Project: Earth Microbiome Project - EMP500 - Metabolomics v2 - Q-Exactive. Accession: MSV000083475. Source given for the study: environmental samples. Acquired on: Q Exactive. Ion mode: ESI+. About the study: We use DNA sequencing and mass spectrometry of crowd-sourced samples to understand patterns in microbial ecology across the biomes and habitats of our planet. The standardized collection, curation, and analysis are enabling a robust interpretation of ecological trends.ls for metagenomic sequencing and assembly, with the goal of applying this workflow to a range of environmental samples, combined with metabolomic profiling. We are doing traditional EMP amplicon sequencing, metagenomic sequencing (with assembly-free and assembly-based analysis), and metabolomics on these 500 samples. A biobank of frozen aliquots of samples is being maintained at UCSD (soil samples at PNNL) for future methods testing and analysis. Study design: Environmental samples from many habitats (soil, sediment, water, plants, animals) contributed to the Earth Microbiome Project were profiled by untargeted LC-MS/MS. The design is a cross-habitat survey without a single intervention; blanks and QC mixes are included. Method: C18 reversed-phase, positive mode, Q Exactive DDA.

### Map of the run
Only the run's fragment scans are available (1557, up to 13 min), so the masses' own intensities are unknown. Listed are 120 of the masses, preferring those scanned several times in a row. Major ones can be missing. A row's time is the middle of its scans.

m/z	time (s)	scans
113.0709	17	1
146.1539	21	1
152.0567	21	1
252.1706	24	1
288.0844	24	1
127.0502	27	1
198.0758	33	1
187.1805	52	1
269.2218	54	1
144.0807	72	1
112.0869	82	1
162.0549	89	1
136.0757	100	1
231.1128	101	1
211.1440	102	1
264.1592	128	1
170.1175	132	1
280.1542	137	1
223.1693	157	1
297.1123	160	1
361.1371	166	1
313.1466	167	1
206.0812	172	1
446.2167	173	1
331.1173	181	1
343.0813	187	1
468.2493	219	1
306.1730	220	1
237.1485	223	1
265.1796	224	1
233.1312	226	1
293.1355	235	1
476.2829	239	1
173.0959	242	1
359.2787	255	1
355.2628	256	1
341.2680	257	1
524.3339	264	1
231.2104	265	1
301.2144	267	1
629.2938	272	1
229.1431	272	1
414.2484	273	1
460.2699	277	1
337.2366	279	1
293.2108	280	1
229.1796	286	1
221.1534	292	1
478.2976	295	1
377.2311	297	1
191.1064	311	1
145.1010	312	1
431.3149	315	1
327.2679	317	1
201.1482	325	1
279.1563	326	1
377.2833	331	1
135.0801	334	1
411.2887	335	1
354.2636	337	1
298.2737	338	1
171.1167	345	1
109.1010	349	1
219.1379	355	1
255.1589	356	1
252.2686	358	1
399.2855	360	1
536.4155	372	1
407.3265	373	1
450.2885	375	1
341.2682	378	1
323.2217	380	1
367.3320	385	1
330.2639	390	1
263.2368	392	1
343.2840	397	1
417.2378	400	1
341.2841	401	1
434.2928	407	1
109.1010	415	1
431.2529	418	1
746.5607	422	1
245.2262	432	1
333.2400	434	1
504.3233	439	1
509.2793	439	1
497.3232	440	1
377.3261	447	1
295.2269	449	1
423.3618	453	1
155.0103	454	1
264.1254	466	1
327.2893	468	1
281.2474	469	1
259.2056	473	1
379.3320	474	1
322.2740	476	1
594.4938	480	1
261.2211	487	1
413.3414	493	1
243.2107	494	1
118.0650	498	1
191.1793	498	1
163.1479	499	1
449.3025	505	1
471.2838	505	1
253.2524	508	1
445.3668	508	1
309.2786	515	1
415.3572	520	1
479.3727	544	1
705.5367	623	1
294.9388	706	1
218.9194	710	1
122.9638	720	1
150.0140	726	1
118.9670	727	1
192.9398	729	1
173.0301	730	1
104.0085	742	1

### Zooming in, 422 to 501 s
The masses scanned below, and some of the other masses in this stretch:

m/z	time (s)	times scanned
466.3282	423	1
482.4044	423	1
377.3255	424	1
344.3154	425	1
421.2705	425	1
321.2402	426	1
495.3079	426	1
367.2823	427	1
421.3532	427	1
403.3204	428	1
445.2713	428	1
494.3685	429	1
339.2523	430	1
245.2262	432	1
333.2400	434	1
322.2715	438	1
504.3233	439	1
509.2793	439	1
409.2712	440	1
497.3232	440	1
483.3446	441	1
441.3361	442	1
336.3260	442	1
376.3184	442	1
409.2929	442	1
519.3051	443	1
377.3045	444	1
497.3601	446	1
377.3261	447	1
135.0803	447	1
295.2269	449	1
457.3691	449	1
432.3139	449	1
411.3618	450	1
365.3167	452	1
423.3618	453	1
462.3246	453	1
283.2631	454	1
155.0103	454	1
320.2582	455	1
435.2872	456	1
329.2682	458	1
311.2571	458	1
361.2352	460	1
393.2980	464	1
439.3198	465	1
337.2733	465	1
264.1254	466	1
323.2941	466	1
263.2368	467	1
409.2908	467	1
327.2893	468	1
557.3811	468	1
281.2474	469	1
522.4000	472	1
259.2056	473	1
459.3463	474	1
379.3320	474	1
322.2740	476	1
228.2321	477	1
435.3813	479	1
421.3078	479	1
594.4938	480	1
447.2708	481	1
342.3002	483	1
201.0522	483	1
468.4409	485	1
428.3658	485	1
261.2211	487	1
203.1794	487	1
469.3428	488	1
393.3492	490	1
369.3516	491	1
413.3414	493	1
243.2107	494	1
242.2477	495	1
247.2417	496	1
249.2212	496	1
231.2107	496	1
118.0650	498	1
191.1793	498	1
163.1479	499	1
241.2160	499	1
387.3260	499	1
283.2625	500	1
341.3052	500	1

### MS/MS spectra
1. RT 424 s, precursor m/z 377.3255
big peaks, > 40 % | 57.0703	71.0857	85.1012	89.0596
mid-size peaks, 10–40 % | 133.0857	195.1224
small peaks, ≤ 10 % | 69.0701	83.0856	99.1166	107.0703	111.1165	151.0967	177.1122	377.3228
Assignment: Tentatively 2-[2-[2-(2-tridecoxyethoxy)ethoxy]ethoxy]ethanol, CCCCCCCCCCCCCOCCOCCOCCOCCO or a related isomer (C21H44O5, [M+H]+). Estimated probability 0.58. Class: Organooxygen compounds.
Peak assignments:
57.0703: C4H9+
69.0701: C5H9+
71.0857: C5H11+
85.1012: C6H13+
99.1166: C7H15+
107.0703: C4H11O3+
151.0967: C6H15O4+
195.1224: C8H19O5+ (C13H26 lost)
377.3228: C21H45O5+ (precursor)

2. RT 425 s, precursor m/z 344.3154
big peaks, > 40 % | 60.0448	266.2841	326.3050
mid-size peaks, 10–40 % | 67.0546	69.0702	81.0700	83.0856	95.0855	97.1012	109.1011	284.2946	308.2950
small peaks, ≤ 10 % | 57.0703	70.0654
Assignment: Lipid Cer 20:0;O2 (C20H41NO3, [M+H]+); chains and positions are not fixed. Estimated probability 0.92.
Peak assignments:
57.0703: C4H9+
60.0448: C2H6NO+
67.0546: C5H7+
69.0702: C5H9+
70.0654: C4H8N+
81.0700: C6H9+
83.0856: C6H11+
95.0855: C7H11+
97.1012: C7H13+
109.1011: C8H13+
266.2841: C18H36N+ (C2H6O3 lost)
284.2946: C18H38NO+ (C2H4O2 lost)
308.2950: C20H38NO+ (2 H2O lost)
326.3050: C20H40NO2+ (H2O lost)

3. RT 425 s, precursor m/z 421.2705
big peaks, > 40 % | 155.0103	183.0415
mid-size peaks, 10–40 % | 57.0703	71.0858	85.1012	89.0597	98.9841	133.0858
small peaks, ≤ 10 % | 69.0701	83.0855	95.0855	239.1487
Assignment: Tentative composition C26H38NaO3+. Another ion of the same compound would help confirm this. Estimated probability 0.75.
Peak assignments:
57.0703: C4H9+
71.0858: C5H11+
85.1012: C6H13+
95.0855: C7H11+
183.0415: C10H8NaO2+

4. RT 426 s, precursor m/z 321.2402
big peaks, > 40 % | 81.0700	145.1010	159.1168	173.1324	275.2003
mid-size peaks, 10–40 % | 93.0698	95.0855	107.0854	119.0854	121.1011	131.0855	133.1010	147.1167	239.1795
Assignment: Ion formula C18H34NaO3+; adduct and structure open. Another ion of the same compound would help confirm this. Estimated probability 0.94.
Peak assignments:
81.0700: C6H9+
93.0698: C7H9+
95.0855: C7H11+
107.0854: C8H11+
119.0854: C9H11+
131.0855: C10H11+
133.1010: C10H13+
145.1010: C11H13+
147.1167: C11H15+
159.1168: C12H15+
173.1324: C13H17+

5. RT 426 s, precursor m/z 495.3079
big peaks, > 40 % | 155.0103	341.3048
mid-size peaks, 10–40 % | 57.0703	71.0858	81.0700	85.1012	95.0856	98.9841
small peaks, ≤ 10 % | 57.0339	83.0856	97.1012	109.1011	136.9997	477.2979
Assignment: Ion formula C24H48O8P+; adduct and structure open. Estimated probability 0.93. Class: Glycerophospholipids.
Peak assignments:
57.0339: C3H5O+
57.0703: C4H9+
71.0858: C5H11+
81.0700: C6H9+
83.0856: C6H11+
85.1012: C6H13+
95.0856: C7H11+
97.1012: C7H13+
98.9841: H4O4P+
109.1011: C8H13+
136.9997: C3H6O4P+
155.0103: C3H8O5P+
341.3048: C21H41O3+ (C3H7O5P lost)
477.2979: C24H46O7P+ (H2O lost)

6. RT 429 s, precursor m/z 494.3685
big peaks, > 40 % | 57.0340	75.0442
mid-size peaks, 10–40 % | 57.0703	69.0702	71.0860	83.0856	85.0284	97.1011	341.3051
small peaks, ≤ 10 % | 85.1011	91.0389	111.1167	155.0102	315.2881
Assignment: Candidate ion formulas, none certain: C25H52NO8+, score 0.81. If right, neutral C25H48O8, [M+NH4]+. Assuming C25H52NO8+: assigned ions: 341.3051 C21H41O3+, 315.2881 C19H39O3+, 111.1167 C8H15+, 97.1011 C7H13+, 91.0389 C3H7O3+, 85.1011 C6H13+, 85.0284 C4H5O2+, 83.0856 C6H11+, 75.0442 C3H7O2+, 71.0860 C5H11+, 69.0702 C5H9+, 57.0703 C4H9+, 57.0340 C3H5O+. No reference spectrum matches.

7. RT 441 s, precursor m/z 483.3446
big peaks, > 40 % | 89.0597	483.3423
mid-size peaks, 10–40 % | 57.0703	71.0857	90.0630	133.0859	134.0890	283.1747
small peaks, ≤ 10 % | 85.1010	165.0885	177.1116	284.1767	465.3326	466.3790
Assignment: Tentative composition C29H48NaO4+. Another ion of the same compound would help confirm this. Estimated probability 0.53.
Peak assignments:
57.0703: C4H9+
71.0857: C5H11+
85.1010: C6H13+
165.0885: C8H14NaO2+
465.3326: C29H46NaO3+ (H2O lost)
483.3423: C29H48NaO4+ (precursor)

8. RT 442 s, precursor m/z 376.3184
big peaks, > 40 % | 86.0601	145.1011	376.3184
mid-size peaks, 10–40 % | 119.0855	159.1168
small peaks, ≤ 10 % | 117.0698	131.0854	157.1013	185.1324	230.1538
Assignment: Small ions: 159.1168 C12H15+, 145.1011 C11H13+, 131.0854 C10H11+, 119.0855 C9H11+, 117.0698 C9H9+, 86.0601 C4H8NO+. No confident formula. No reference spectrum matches.

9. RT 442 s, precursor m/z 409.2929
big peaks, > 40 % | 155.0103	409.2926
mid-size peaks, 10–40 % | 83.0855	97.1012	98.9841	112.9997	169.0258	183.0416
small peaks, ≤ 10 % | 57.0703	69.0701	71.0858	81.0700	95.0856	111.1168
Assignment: Tentative composition C22H42NaO5+. This scan alone may not settle the call. Estimated probability 0.59.
Peak assignments:
57.0703: C4H9+
69.0701: C5H9+
71.0858: C5H11+
81.0700: C6H9+
83.0855: C6H11+
95.0856: C7H11+
97.1012: C7H13+
111.1168: C8H15+
409.2926: C22H42NaO5+ (precursor)

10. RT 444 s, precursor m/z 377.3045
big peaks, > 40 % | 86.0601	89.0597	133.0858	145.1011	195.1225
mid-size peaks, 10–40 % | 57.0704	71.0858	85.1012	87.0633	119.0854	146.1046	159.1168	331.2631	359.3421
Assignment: Ion formula C24H41O3+; adduct and structure open. This scan alone may not settle the call. Estimated probability 0.94.
Peak assignments:
57.0704: C4H9+
71.0858: C5H11+
85.1012: C6H13+
119.0854: C9H11+
145.1011: C11H13+
159.1168: C12H15+
331.2631: C22H35O2+ (C2H6O lost)

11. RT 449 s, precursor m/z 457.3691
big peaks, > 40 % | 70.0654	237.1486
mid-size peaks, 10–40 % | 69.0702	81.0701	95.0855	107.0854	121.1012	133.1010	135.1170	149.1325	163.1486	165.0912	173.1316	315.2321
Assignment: Small ions: 165.0912 C10H13O2+, 163.1486 C12H19+, 149.1325 C11H17+, 135.1170 C10H15+, 133.1010 C10H13+, 107.0854 C8H11+, 95.0855 C7H11+, 81.0701 C6H9+, 70.0654 C4H8N+, 69.0702 C5H9+. No confident formula. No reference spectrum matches.

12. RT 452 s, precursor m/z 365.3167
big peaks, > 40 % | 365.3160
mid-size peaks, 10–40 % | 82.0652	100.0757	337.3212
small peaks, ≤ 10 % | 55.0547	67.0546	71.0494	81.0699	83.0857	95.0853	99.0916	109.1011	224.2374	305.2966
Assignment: Mass differences fit CO to 337.3212, C2H4O2 to 305.2966. Candidate ion formulas, none certain: C22H41N2O2+, score 0.79. If right, neutral C22H40N2O2, [M+H]+. Assuming C22H41N2O2+: fragments: 337.3212 C21H41N2O+, 224.2374 C15H30N+, 109.1011 C8H13+, 100.0757 C5H10NO+, 99.0916 C5H11N2+, 95.0853 C7H11+, 83.0857 C6H11+, 82.0652 C5H8N+, 81.0699 C6H9+, 71.0494 C4H7O+, 67.0546 C5H7+, 55.0547 C4H7+. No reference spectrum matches.

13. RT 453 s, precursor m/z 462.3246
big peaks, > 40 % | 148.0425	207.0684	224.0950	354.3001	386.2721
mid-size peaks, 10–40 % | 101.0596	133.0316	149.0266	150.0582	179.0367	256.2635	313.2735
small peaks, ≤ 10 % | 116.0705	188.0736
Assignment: C24H48NO5S+; most likely C24H47NO5S as [M+H]+. No structure assigned. Estimated probability 0.85. Class: Carboxylic acids and derivatives.
Peak assignments:
101.0596: C5H9O2+
116.0705: C5H10NO2+
133.0316: C5H9O2S+
148.0425: C5H10NO2S+
149.0266: C5H9O3S+
150.0582: C5H12NO2S+
179.0367: C6H11O4S+
188.0736: C8H14NO2S+
207.0684: C8H15O4S+
224.0950: C8H18NO4S+
256.2635: C16H34NO+
313.2735: C19H37O3+ (C5H11NO2S lost)
354.3001: C21H40NO3+ (C3H8O2S lost)
386.2721: C21H40NO3S+ (C3H8O2 lost)
Ranked candidates for C24H47NO5S [M+H]+:
CCCCCCCCCCCCCCCC(=O)NC(CSCC(O)CO)C(=O)OCC (in silico): 21%
other: 79%

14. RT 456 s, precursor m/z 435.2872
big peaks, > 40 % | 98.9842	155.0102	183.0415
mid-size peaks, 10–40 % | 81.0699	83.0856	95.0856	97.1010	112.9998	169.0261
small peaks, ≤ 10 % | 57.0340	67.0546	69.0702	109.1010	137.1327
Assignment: C22H44O6P+; most likely C22H43O6P as [M+H]+. No structure assigned. This scan alone may not settle the call. Estimated probability 0.90.
Peak assignments:
57.0340: C3H5O+
67.0546: C5H7+
69.0702: C5H9+
81.0699: C6H9+
83.0856: C6H11+
95.0856: C7H11+
97.1010: C7H13+
98.9842: H4O4P+
109.1010: C8H13+
112.9998: CH6O4P+
137.1327: C10H17+
155.0102: C3H8O5P+
169.0261: C4H10O5P+
183.0415: C5H12O5P+
Ranked candidates for C22H43O6P [M+H]+:
CCCCCCCCC=CCCCCCCC=COCC(O)COP(=O)(O)OC (in silico): 12%
other: 88%

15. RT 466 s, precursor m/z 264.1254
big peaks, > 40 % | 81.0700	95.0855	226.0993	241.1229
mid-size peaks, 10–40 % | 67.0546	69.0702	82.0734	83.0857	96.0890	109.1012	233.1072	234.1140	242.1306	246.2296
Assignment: Mass differences fit CH2O to 234.1140. Small ions: 109.1012 C8H13+, 95.0855 C7H11+, 83.0857 C6H11+, 81.0700 C6H9+, 69.0702 C5H9+, 67.0546 C5H7+. No confident formula. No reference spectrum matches.

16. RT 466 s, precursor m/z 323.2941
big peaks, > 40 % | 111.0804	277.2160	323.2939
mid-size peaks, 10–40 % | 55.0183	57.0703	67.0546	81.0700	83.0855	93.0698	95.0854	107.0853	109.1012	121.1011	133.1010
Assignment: Tentative composition C21H39O2+. Estimated probability 0.78.
Peak assignments:
55.0183: C3H3O+
57.0703: C4H9+
67.0546: C5H7+
81.0700: C6H9+
83.0855: C6H11+
93.0698: C7H9+
95.0854: C7H11+
107.0853: C8H11+
109.1012: C8H13+
111.0804: C7H11O+
133.1010: C10H13+
323.2939: C21H39O2+ (precursor)

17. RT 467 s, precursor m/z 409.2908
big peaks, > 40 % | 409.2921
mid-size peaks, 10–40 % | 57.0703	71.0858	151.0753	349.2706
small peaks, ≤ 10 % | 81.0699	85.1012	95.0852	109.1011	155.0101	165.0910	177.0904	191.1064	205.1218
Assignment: Mass differences fit C2H4O2 to 349.2706. Small ions: 165.0910 C10H13O2+, 151.0753 C9H11O2+, 109.1011 C8H13+, 95.0852 C7H11+, 85.1012 C6H13+, 81.0699 C6H9+, 71.0858 C5H11+, 57.0703 C4H9+. Candidate ion formulas, none certain: C19H41N2O7+, score 0.15. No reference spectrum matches.

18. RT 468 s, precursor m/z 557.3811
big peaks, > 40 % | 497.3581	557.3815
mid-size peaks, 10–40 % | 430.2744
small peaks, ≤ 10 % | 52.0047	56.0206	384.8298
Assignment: Tentative composition C32H54NaO6+. Estimated probability 0.88.
Peak assignments:
497.3581: C30H50NaO4+ (C2H4O2 lost)
557.3815: C32H54NaO6+ (precursor)
Ranked candidates for C32H54O6 [M+Na]+:
CC(=O)OC1CC2C3(C)CCC(O)C(C)(C)C3CCC2(C)C2(C)CCC(O)(C3(C)CCC(C(C)(C)O)O3)C12: 24%
CC(=O)OC1CC2C(C)(CCC(O)C2(C)C)C2=CCC3(C)C(C(C)CC(O)C(O)C(C)(C)O)CCC3(C)C21: 4%
other: 72%

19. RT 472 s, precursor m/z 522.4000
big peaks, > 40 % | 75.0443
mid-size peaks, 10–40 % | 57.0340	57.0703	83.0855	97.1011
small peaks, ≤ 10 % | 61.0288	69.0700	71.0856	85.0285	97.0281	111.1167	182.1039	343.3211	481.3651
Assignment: Small ions: 111.1167 C8H15+, 97.1011 C7H13+, 97.0281 C5H5O2+, 85.0285 C4H5O2+, 83.0855 C6H11+, 75.0443 C3H7O2+, 71.0856 C5H11+, 69.0700 C5H9+, 61.0288 C2H5O2+, 57.0703 C4H9+. No confident formula. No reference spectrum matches.

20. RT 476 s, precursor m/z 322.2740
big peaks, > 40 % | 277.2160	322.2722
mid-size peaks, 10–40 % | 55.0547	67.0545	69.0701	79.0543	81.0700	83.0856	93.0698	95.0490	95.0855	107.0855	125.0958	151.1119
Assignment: Ion formula C20H36NO2+; adduct and structure open. Estimated probability 1.00.
Peak assignments:
55.0547: C4H7+
67.0545: C5H7+
69.0701: C5H9+
79.0543: C6H7+
81.0700: C6H9+
83.0856: C6H11+
93.0698: C7H9+
95.0490: C6H7O+
95.0855: C7H11+
107.0855: C8H11+
125.0958: C8H13O+ (C12H23NO lost)
151.1119: C10H15O+ (C10H21NO lost)
277.2160: C18H29O2+ (C2H7N lost)
322.2722: C20H36NO2+ (precursor)

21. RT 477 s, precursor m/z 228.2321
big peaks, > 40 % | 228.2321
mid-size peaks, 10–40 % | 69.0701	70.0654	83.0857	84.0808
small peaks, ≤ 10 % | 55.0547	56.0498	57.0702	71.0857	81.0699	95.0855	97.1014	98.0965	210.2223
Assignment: C14H30NO+; most likely C14H29NO as [M+H]+. No structure assigned. Estimated probability 0.86.
Peak assignments:
55.0547: C4H7+ (C10H23NO lost)
56.0498: C3H6N+ (C11H24O lost)
57.0702: C4H9+ (C10H21NO lost)
69.0701: C5H9+ (C9H21NO lost)
70.0654: C4H8N+ (C10H22O lost)
71.0857: C5H11+ (C9H19NO lost)
81.0699: C6H9+
83.0857: C6H11+ (C8H19NO lost)
84.0808: C5H10N+ (C9H20O lost)
95.0855: C7H11+
97.1014: C7H13+ (C7H17NO lost)
98.0965: C6H12N+ (C8H18O lost)
210.2223: C14H28N+ (H2O lost)
228.2321: C14H30NO+ (precursor)

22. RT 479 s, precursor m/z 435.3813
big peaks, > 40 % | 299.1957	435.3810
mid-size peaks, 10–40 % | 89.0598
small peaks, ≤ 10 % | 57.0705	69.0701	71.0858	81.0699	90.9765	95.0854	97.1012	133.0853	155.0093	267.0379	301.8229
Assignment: Small ions: 97.1012 C7H13+, 95.0854 C7H11+, 89.0598 C4H9O2+, 81.0699 C6H9+, 71.0858 C5H11+, 69.0701 C5H9+. No confident formula. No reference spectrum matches.

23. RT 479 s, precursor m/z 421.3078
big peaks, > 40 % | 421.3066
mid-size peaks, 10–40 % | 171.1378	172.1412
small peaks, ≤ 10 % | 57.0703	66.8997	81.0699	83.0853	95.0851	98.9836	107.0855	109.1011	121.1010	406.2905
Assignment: Ion formula C27H42NaO2+; adduct and structure open. Another ion of the same compound would help confirm this. Estimated probability 0.92.
Peak assignments:
57.0703: C4H9+
81.0699: C6H9+
83.0853: C6H11+
95.0851: C7H11+
107.0855: C8H11+
109.1011: C8H13+
171.1378: C10H19O2+
421.3066: C27H42NaO2+ (precursor)

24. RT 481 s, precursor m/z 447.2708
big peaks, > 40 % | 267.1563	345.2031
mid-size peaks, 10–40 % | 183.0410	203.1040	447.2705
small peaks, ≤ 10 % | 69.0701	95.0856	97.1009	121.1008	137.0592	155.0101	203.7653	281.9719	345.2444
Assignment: C24H40NaO6+; most likely C24H40O6 as [M+Na]+. No structure assigned. This scan alone may not settle the call. Estimated probability 0.89.
Peak assignments:
69.0701: C5H9+
95.0856: C7H11+
97.1009: C7H13+
137.0592: C8H9O2+
203.1040: C11H16NaO2+
267.1563: C13H24NaO4+ (C11H16O2 lost)
345.2031: C19H30NaO4+ (C5H10O2 lost)
447.2705: C24H40NaO6+ (precursor)
Ranked candidates for C24H40O6 [M+Na]+:
CCC(C)C(=O)OC1CC(C)CC2C=CC(C)C(CCC(O)CC(O)CC(=O)O)C21: 12%
C=CC(C)C(CCC(O)CC(O)CC(=O)O)C1C(C)=CCCC1OC(=O)C(C)CC: 5%
CCC(C)C(=O)OC1CCCC2C=CC(C)C(CCC(O)CC(O)CC(=O)OC)C21: 4%
CCC(C)C(=O)OC1CC(C)(C)OC2CCC(C)C(CCC3CC(O)CC(=O)O3)C12: 3%
CC(C)(C)C(=O)OCC1(CO)CC(=CCCCCCCCOC2CCCC2)C(=O)O1: 3%
other: 73%

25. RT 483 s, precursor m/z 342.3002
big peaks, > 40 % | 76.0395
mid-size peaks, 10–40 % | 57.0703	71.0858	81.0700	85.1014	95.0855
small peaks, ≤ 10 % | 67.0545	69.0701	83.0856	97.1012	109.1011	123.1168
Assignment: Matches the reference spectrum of N-Stearoylglycine. Formula C20H39NO3, ion [M+H]+, structure CCCCCCCCCCCCCCCCCC(=O)NCC(=O)O. Chain, branch and double-bond positions are not determined. (Carboxylic acids and derivatives).
Peak assignments:
57.0703: C4H9+
67.0545: C5H7+
69.0701: C5H9+
71.0858: C5H11+
76.0395: C2H6NO2+
81.0700: C6H9+
83.0856: C6H11+
85.1014: C6H13+
95.0855: C7H11+
97.1012: C7H13+
109.1011: C8H13+
123.1168: C9H15+

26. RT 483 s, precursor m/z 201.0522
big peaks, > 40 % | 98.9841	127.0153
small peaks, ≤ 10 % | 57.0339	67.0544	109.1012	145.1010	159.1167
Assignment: C5H14O6P+; most likely C5H13O6P as [M+H]+. No structure assigned. Estimated probability 0.97.
Peak assignments:
67.0544: C5H7+
98.9841: H4O4P+ (C5H10O2 lost)
127.0153: C2H8O4P+ (C3H6O2 lost)
Ranked candidates for C5H13O6P [M+H]+:
2,3-dihydroxypropyl ethyl hydrogen phosphate, CCOP(=O)(O)OCC(O)CO: 39%
1,3-dihydroxypropan-2-yl ethyl hydrogen phosphate, CCOP(=O)(O)OC(CO)CO: 19%
other: 42%

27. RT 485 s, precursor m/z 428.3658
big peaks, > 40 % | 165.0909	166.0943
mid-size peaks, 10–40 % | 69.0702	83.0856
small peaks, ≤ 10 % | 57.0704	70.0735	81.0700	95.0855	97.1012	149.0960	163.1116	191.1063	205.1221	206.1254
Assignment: Small ions: 165.0909 C10H13O2+, 163.1116 C11H15O+, 149.0960 C10H13O+, 97.1012 C7H13+, 95.0855 C7H11+, 83.0856 C6H11+, 81.0700 C6H9+, 69.0702 C5H9+, 57.0704 C4H9+. No confident formula. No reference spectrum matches.

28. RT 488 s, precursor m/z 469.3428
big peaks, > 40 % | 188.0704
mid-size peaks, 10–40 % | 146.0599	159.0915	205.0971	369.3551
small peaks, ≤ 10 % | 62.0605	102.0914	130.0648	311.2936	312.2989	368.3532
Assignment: C29H45N2O3+; most likely C29H44N2O3 as [M+H]+. No structure assigned. Estimated probability 0.97. Class: Carboxylic acids and derivatives.
Peak assignments:
62.0605: C2H8NO+
130.0648: C9H8N+
146.0599: C9H8NO+
159.0915: C10H11N2+
188.0704: C11H10NO2+
205.0971: C11H13N2O2+
311.2936: C20H39O2+ (C9H6N2O lost)

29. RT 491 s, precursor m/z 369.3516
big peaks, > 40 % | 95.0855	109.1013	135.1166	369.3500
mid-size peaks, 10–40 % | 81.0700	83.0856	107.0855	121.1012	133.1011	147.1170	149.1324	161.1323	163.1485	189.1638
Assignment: Level 4: C27H45+.
Peak assignments:
81.0700: C6H9+
83.0856: C6H11+
95.0855: C7H11+
107.0855: C8H11+
109.1013: C8H13+
133.1011: C10H13+
135.1166: C10H15+
147.1170: C11H15+
149.1324: C11H17+
161.1323: C12H17+
163.1485: C12H19+
189.1638: C14H21+ (C13H24 lost)
369.3500: C27H45+ (precursor)

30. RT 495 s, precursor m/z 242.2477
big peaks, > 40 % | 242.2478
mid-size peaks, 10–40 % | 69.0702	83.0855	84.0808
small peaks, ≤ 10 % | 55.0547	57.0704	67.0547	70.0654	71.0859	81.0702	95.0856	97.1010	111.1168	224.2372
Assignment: C15H32NO+; most likely C15H31NO as [M+H]+. No structure assigned. Estimated probability 0.93.
Peak assignments:
55.0547: C4H7+ (C11H25NO lost)
57.0704: C4H9+ (C11H23NO lost)
67.0547: C5H7+
69.0702: C5H9+ (C10H23NO lost)
70.0654: C4H8N+ (C11H24O lost)
71.0859: C5H11+ (C10H21NO lost)
81.0702: C6H9+
83.0855: C6H11+ (C9H21NO lost)
84.0808: C5H10N+ (C10H22O lost)
95.0856: C7H11+
97.1010: C7H13+ (C8H19NO lost)
111.1168: C8H15+ (C7H17NO lost)
224.2372: C15H30N+ (H2O lost)
242.2478: C15H32NO+ (precursor)

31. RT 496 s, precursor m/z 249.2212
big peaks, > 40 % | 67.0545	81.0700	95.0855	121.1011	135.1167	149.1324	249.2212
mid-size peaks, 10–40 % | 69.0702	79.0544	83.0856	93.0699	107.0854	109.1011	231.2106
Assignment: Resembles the [M+H-H2O]+ spectrum of FA 16:1 (m/z 237.2213); the precursor differs by +C. 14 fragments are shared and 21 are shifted. Ion formula C17H29O+.
Peak assignments:
67.0545: C5H7+ (C12H22O lost)
69.0702: C5H9+ (C12H20O lost)
79.0544: C6H7+ (C11H22O lost)
81.0700: C6H9+ (C11H20O lost)
83.0856: C6H11+ (C11H18O lost)
93.0699: C7H9+ (C10H20O lost)
95.0855: C7H11+ (C10H18O lost)
107.0854: C8H11+ (C9H18O lost)
109.1011: C8H13+ (C9H16O lost)
135.1167: C10H15+ (C7H14O lost)
149.1324: C11H17+ (C6H12O lost)
231.2106: C17H27+ (H2O lost)
249.2212: C17H29O+ (precursor)

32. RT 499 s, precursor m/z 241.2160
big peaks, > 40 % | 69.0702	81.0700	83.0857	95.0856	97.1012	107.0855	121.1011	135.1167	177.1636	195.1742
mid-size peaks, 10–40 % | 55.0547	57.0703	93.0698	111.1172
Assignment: Ion formula C15H29O2+; adduct and structure open. Estimated probability 1.00. Class: Fatty Acyls.
Peak assignments:
55.0547: C4H7+ (C11H22O2 lost)
57.0703: C4H9+ (C11H20O2 lost)
69.0702: C5H9+ (C10H20O2 lost)
81.0700: C6H9+ (C9H20O2 lost)
83.0857: C6H11+ (C9H18O2 lost)
93.0698: C7H9+
95.0856: C7H11+ (C8H18O2 lost)
97.1012: C7H13+ (C8H16O2 lost)
107.0855: C8H11+
111.1172: C8H15+ (C7H14O2 lost)
177.1636: C13H21+
195.1742: C13H23O+ (C2H6O lost)

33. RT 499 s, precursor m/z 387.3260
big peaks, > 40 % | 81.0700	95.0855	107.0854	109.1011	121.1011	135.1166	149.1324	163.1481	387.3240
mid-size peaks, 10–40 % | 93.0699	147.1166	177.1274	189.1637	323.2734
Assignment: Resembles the [M+H-H2O]+ spectrum of Lithocholic acid (CC(CCC(=O)O)C1CCC2C3CCC4CC(O)CCC4(C)C3CCC12C, m/z 359.2945); the precursor differs by +C2H4. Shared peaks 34, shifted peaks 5. Ion formula C26H43O2+.
Peak assignments:
81.0700: C6H9+
93.0699: C7H9+
95.0855: C7H11+
107.0854: C8H11+
109.1011: C8H13+
135.1166: C10H15+
147.1166: C11H15+
149.1324: C11H17+
163.1481: C12H19+
177.1274: C12H17O+
189.1637: C14H21+ (C12H22O2 lost)
323.2734: C24H35+
387.3240: C26H43O2+ (precursor)

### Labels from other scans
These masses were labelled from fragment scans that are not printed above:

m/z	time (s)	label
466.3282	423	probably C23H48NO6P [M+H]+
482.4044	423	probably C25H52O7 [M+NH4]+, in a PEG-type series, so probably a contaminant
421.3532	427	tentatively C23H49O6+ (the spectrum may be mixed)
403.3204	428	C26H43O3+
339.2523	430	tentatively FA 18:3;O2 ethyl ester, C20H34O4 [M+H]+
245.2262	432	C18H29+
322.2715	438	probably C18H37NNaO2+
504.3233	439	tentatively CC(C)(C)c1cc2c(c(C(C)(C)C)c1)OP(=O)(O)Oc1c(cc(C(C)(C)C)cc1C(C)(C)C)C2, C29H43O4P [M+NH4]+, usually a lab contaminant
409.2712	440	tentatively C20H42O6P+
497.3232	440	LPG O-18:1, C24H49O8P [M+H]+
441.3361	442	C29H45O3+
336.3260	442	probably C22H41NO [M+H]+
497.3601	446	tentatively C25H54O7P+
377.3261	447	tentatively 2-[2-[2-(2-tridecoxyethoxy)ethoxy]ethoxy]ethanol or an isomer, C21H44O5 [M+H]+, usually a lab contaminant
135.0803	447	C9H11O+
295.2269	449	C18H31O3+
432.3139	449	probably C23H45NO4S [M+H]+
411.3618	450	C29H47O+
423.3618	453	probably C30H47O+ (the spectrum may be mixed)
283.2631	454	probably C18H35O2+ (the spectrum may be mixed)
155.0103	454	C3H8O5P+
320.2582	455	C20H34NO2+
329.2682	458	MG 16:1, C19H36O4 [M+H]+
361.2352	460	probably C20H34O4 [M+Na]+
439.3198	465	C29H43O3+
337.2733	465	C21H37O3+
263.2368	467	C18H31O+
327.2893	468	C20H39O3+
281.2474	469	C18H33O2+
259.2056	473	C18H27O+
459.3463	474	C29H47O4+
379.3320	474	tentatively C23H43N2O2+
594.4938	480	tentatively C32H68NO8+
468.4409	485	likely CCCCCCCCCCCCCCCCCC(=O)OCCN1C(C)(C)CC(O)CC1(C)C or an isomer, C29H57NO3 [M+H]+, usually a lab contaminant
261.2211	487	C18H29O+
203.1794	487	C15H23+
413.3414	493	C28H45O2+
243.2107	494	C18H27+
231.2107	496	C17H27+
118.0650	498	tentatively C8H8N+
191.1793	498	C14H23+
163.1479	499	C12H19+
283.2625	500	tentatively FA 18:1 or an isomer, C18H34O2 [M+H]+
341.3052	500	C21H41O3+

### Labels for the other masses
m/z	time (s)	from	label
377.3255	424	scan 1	tentatively 2-[2-[2-(2-tridecoxyethoxy)ethoxy]ethoxy]ethanol or an isomer, C21H44O5 [M+H]+, usually a lab contaminant
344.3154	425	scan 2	Cer 20:0;O2, C20H41NO3 [M+H]+
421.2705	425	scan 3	tentatively C26H38NaO3+
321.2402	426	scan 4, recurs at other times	probably C18H34NaO3+ (perhaps background, or a peak's tail)
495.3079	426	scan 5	C24H48O8P+
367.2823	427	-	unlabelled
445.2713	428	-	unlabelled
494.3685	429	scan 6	unlabelled
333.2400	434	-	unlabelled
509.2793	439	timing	probably [M+Na]+ of the molecule that gives 504.3233 (C29H43O4P), usually a lab contaminant
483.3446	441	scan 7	tentatively C29H48NaO4+
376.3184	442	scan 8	unlabelled
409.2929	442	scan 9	tentatively C22H42NaO5+
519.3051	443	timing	probably [M+Na]+ of the molecule that gives 497.3232 (LPG O-18:1)
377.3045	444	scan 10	probably C24H41O3+
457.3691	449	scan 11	unlabelled
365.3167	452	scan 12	unlabelled
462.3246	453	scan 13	probably C24H47NO5S [M+H]+
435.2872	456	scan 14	probably C22H43O6P [M+H]+
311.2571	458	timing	probably [M+H-H2O]+ of the molecule that gives 329.2682 (MG 16:1)
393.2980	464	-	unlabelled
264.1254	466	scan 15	unlabelled
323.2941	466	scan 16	tentatively C21H39O2+
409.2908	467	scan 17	unlabelled
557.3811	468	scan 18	tentatively C32H54NaO6+
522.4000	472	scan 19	unlabelled
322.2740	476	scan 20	C20H36NO2+
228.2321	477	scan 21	probably C14H29NO [M+H]+
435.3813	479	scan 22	unlabelled
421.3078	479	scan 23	probably C27H42NaO2+
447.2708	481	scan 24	probably C24H40O6 [M+Na]+
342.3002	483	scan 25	putatively N-Stearoylglycine or an isomer, C20H39NO3 [M+H]+
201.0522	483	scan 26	probably C5H13O6P [M+H]+
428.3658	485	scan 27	unlabelled
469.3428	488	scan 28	probably C29H44N2O3 [M+H]+
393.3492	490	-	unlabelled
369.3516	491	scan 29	C27H45+
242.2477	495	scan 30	probably C15H31NO [M+H]+
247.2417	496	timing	probably [M+H-2H2O]+ of the molecule that gives 283.2625 (tentatively FA 18:1 or an isomer)
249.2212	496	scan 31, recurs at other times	C17H29O+ (perhaps background, or a peak's tail)
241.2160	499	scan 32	C15H29O2+
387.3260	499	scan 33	C26H43O2+

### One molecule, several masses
- At 439 s, 2 masses probably come from one molecule, tentatively CC(C)(C)c1cc2c(c(C(C)(C)C)c1)OP(=O)(O)Oc1c(cc(C(C)(C)C)cc1C(C)(C)C)C2 (C29H43O4P), usually a lab contaminant: 504.3233 [M+NH4]+ and 509.2793 [M+Na]+.
- At 440 s, 2 masses probably come from one molecule, LPG O-18:1 (C24H49O8P): 497.3232 [M+H]+ and 519.3051 [M+Na]+.
- At 458 s, 2 masses probably come from one molecule, MG 16:1 (C19H36O4): 329.2682 [M+H]+ and 311.2571 [M+H-H2O]+.
- At 500 s, 2 masses probably come from one molecule, tentatively FA 18:1 or an isomer (C18H34O2): 283.2625 [M+H]+ and 247.2417 [M+H-2H2O]+.